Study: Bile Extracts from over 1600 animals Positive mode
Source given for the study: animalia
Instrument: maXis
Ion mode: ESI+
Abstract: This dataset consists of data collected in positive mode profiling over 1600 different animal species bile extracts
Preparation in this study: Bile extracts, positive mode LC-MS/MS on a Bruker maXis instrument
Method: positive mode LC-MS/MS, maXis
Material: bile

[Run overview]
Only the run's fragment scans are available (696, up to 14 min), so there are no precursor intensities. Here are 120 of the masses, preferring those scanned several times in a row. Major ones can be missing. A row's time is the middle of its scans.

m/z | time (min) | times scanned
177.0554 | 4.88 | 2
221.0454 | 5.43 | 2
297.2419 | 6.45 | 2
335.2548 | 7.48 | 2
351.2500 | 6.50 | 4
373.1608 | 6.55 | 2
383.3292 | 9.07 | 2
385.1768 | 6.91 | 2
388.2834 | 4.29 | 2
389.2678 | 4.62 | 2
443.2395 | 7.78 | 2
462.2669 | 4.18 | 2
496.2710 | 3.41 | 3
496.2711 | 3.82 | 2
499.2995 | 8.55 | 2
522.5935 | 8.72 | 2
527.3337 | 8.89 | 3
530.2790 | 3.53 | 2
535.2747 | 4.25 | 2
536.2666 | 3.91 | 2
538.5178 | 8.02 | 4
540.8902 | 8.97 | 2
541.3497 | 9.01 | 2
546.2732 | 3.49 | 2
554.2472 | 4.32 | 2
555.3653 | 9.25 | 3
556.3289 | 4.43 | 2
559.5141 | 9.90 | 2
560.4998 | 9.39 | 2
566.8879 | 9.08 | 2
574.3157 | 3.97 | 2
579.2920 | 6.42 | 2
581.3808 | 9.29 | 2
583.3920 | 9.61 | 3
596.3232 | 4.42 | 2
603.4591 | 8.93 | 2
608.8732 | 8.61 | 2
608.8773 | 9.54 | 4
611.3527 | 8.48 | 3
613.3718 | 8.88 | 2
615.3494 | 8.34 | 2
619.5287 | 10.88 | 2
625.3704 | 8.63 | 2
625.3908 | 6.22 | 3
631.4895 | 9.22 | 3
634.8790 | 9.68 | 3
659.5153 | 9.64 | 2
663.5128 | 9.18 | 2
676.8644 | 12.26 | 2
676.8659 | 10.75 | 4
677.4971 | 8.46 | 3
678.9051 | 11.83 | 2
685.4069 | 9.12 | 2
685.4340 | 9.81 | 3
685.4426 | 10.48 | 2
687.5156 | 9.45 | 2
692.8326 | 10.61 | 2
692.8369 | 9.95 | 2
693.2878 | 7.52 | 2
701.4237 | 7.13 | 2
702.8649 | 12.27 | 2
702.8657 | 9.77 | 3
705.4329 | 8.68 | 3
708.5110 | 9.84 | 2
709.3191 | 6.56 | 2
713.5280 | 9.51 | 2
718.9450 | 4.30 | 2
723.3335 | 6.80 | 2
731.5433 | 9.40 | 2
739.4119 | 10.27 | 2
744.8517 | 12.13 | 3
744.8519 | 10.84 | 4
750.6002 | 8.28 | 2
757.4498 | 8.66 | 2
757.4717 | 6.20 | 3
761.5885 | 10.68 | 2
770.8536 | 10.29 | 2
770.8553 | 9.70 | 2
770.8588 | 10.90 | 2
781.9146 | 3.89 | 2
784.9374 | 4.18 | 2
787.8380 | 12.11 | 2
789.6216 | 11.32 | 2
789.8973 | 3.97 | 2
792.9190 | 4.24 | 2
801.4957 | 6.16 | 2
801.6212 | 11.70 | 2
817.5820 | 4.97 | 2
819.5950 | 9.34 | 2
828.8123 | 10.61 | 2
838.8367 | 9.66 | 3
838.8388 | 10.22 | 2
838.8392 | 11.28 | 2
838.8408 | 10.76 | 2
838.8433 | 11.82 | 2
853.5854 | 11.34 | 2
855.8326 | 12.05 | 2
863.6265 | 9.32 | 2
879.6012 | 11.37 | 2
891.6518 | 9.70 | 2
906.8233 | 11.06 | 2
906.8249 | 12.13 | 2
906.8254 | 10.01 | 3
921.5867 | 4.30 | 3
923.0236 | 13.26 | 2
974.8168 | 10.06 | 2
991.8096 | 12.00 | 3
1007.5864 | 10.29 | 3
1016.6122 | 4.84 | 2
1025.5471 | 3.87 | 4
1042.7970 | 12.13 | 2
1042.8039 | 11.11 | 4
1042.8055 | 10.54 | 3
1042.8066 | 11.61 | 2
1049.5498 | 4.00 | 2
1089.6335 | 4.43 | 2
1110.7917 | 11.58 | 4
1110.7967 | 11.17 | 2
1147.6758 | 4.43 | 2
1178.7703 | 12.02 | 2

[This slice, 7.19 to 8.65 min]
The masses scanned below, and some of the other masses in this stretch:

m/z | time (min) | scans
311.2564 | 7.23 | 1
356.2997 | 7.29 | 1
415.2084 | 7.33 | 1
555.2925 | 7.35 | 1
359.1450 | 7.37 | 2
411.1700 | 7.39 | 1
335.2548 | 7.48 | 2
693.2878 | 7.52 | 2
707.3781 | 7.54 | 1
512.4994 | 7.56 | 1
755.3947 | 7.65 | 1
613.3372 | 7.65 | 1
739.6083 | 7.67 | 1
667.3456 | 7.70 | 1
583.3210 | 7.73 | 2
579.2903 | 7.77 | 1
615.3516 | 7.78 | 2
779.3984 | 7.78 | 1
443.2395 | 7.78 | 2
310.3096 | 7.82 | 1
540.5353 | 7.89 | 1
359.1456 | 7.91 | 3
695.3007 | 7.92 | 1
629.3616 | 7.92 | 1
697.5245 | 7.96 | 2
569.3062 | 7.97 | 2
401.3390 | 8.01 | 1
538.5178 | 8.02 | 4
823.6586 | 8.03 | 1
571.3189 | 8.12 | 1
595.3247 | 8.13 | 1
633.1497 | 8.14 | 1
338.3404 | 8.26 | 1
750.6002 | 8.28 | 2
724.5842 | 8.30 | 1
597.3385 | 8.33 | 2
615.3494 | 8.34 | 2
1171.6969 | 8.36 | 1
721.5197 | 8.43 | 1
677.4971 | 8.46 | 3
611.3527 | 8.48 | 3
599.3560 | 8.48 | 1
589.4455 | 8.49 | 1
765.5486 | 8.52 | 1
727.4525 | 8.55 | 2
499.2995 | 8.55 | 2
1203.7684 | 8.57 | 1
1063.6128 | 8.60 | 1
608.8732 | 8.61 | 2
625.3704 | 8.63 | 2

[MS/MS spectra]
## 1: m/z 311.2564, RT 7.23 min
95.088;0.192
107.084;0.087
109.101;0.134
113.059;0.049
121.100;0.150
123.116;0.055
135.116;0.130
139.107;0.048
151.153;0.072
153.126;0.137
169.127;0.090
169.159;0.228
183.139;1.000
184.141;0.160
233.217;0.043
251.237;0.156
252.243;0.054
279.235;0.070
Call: Ion formula probably C19H35O3+. This scan alone may not settle the call. (p = 0.83).
Peaks: 279.235: C18H31O2+; 251.237: C17H31O+; 183.139: C11H19O2+; 169.159: C11H21O+; 123.116: C9H15+; 113.059: C6H9O2+; 109.101: C8H13+
Candidates for C19H34O3 [M+H]+, with the chance of each: S-Methoprene, COC(C)(C)CCCC(C)CC=CC(C)=CC(=O)OC(C)C (0.20); 2-hydroxyheptadeca-3,16-dienyl acetate, C=CCCCCCCCCCCCC=CC(O)COC(C)=O (0.03); something else (0.77)

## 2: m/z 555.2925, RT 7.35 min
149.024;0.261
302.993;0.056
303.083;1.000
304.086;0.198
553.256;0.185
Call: Ion C27H48NaO8S+, likely [M+Na]+ of C27H48O8S; structure open. (p = 0.83). Class: Steroids and steroid derivatives. This scan alone may not settle the call.
Peaks: 149.024: C8H5O3+

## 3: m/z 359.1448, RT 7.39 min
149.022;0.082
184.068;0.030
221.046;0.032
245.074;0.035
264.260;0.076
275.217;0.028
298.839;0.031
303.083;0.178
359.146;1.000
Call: [M+Na]+ of C18H24O6; probably Butylphthalyl butylglycolate, CCCCOC(=O)COC(=O)c1ccccc1C(=O)OCCCC or a near isomer. (p = 0.71).
Peaks: 359.146: C18H24NaO6+ precursor; 303.083: C14H16NaO6+; 221.046: C11H9O5+; 149.022: C6H6NaO3+

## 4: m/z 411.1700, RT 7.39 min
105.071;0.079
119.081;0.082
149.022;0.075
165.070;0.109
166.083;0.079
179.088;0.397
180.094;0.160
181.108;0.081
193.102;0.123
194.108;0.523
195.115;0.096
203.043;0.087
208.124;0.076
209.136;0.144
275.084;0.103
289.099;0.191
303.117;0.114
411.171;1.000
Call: Ion C24H28O4P+, likely [M+H]+ of C24H27O4P; structure open. (p = 0.80). Class: Organic phosphoric acids and derivatives.
Peaks: 411.171: C24H28O4P+ precursor; 289.099: C16H18O3P+; 275.084: C15H16O3P+; 209.136: C16H17+; 179.088: C14H11+; 165.070: C13H9+; 105.071: C8H9+
Candidates for C24H27O4P [M+H]+, with the chance of each: Trixylyl phosphate, Cc1cc(C)cc(OP(=O)(Oc2ccc(C)cc2C)Oc2cccc(C)c2C)c1 (0.15); tris(2,4-dimethylphenyl) phosphate, Cc1ccc(OP(=O)(Oc2ccc(C)cc2C)Oc2ccc(C)cc2C)c(C)c1 (0.12); tris(3,5-dimethylphenyl) phosphate, Cc1cc(C)cc(OP(=O)(Oc2cc(C)cc(C)c2)Oc2cc(C)cc(C)c2)c1 (0.06); tris(2,3-dimethylphenyl) phosphate, Cc1cccc(OP(=O)(Oc2cccc(C)c2C)Oc2cccc(C)c2C)c1C (0.05); something else (0.62)

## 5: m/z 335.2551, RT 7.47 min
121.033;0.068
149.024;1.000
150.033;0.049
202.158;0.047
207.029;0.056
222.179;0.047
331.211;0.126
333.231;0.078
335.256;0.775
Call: The ion is C19H36NaO3+. This ion alone may not settle the call.

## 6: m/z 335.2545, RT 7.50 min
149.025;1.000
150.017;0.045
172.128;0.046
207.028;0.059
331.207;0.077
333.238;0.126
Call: Tentative formulas, best first: C21H35O3+ 0.15. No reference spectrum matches.

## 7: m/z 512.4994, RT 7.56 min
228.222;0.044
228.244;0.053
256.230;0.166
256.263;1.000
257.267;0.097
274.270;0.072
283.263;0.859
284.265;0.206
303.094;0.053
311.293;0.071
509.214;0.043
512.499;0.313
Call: The ion is C32H66NO3+. This scan alone may not settle the call. (p = 0.91).
Peaks: 311.293: C20H39O2+; 283.263: C18H35O2+; 256.263: C16H34NO+; 256.230: C15H30NO2+

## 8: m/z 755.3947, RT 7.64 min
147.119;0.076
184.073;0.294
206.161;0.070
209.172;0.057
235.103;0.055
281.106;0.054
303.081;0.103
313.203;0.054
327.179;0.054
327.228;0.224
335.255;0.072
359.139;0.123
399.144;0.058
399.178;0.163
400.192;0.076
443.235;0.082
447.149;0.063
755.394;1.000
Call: No formula scored well. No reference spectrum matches.

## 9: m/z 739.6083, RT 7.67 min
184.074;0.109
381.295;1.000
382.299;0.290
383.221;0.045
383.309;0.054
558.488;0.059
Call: Ion formula probably C42H84NaO8+. This scan alone may not settle the call.

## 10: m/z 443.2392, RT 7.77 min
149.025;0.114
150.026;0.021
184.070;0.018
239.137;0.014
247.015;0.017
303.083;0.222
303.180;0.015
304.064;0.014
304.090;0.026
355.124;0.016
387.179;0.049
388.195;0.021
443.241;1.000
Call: Ion formula probably C24H36NaO6+.

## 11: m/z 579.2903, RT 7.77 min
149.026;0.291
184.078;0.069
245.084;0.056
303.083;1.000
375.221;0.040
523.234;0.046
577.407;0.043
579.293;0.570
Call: Ion formula probably C32H44NaO8+. This scan alone may not settle the call. (p = 0.78).
Peaks: 579.293: C32H44NaO8+ precursor; 523.234: C28H36NaO8+; 375.221: C22H31O5+; 245.084: C14H13O4+; 149.026: C8H5O3+

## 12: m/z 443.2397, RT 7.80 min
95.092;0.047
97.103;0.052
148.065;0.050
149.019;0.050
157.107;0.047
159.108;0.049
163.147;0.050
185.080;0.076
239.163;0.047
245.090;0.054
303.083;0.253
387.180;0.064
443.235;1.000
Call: Neutral losses: C4H8 to 387.180. Fragments with one fitting formula: 97.103 C7H13+. No formula scored well. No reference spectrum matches.

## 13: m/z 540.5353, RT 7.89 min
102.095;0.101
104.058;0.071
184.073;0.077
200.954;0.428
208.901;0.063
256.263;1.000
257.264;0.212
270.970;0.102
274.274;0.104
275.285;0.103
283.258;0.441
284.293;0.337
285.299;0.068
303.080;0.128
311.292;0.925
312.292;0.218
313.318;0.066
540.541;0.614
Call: Ion formula probably C34H70NO3+. This scan alone may not settle the call.

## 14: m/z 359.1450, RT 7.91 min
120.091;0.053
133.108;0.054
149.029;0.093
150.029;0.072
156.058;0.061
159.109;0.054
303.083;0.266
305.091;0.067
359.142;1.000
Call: Neutral losses: C4H8 to 303.083. Tentative formulas, best first: C16H27N2O3S2+ 0.11. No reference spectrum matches.

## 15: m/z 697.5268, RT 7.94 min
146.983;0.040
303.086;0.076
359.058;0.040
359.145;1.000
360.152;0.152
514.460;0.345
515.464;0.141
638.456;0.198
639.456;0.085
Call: The ion is C37H75N2NaO6P+. This scan alone may not settle the call.

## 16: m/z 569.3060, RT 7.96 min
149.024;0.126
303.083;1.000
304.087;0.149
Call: Tentative formulas, best first: C26H50O11P+ 0.16. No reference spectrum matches.

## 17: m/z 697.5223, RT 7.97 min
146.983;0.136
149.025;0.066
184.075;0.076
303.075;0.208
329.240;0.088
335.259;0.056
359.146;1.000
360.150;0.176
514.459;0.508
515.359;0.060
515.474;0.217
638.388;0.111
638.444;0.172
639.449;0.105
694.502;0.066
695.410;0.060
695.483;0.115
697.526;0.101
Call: The ion is C37H75N2NaO6P+. This scan alone may not settle the call.

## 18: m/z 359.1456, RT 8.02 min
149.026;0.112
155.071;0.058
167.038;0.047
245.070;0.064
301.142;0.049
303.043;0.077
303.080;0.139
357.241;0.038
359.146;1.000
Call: Ion formula probably C18H24NaO6+. This scan alone may not settle the call.

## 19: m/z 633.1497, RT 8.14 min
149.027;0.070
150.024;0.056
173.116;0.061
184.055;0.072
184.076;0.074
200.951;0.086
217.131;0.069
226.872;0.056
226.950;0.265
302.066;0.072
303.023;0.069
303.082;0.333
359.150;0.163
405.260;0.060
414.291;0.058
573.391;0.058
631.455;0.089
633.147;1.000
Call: Likely siloxane background ion. This scan alone may not settle the call. (p = 0.93)

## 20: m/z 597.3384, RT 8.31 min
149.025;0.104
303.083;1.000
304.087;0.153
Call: Tentative formulas, best first: C28H54O11P+ 0.10. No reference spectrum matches.

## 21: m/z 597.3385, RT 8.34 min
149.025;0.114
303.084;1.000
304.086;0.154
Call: Tentative formulas, best first: C28H54O11P+ 0.11. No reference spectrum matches.

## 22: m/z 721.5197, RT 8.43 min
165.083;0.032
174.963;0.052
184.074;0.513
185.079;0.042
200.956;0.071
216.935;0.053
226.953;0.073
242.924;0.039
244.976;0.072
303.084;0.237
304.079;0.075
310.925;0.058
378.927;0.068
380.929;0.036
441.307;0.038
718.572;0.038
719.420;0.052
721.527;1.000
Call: Ion formula probably C41H74N2O6P+. This scan alone may not settle the call.

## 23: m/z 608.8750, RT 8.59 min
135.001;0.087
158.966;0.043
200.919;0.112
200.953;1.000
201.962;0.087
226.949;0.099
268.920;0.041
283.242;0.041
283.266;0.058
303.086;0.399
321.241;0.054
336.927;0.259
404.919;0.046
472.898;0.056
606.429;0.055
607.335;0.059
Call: Likely inorganic or metal-containing ion. This scan alone may not settle the call. (p = 0.78)

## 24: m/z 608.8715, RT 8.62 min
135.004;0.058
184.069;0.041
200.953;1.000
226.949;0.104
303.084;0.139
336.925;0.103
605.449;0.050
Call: Likely inorganic or metal-containing ion. (p = 0.80)

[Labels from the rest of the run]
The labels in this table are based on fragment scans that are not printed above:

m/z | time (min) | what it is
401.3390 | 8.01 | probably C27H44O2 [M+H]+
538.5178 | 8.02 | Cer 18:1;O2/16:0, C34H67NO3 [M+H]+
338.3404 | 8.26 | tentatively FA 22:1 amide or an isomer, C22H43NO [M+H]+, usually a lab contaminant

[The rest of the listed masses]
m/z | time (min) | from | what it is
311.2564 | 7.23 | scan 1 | tentatively C19H35O3+
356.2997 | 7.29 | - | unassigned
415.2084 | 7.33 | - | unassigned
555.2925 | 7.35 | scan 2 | probably C27H48O8S [M+Na]+
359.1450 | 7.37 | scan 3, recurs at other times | likely Butylphthalyl butylglycolate or an isomer, C18H24O6 [M+Na]+, usually a lab contaminant (perhaps background, or a peak's tail)
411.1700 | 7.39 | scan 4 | probably C24H27O4P [M+H]+
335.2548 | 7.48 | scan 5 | probably C19H36NaO3+
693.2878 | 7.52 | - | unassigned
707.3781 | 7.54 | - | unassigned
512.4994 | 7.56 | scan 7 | probably C32H66NO3+
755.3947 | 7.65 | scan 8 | unassigned
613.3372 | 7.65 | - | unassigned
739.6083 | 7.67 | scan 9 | tentatively C42H84NaO8+
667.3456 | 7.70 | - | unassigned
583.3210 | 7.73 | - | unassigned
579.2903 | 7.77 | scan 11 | tentatively C32H44NaO8+
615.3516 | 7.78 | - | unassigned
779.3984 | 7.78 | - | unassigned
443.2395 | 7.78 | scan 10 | tentatively C24H36NaO6+
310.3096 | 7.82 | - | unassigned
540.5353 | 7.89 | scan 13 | tentatively C34H70NO3+
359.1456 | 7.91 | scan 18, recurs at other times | tentatively C18H24NaO6+ (perhaps background, or a peak's tail)
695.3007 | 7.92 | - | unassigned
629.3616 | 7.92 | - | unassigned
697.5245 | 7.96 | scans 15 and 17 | probably C37H75N2NaO6P+
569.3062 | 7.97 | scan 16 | unassigned
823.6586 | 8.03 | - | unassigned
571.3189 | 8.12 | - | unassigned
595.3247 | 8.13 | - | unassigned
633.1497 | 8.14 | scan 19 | probably a siloxane background ion
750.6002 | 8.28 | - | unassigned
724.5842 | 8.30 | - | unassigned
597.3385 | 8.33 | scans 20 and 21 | unassigned
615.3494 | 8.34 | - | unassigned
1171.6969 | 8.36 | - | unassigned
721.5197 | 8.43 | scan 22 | tentatively C41H74N2O6P+
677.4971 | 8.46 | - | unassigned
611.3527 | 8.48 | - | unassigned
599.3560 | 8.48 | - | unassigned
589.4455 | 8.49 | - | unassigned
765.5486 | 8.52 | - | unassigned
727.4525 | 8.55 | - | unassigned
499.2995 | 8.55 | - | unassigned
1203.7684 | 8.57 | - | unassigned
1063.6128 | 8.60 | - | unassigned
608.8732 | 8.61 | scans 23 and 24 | probably an inorganic or metal-containing ion
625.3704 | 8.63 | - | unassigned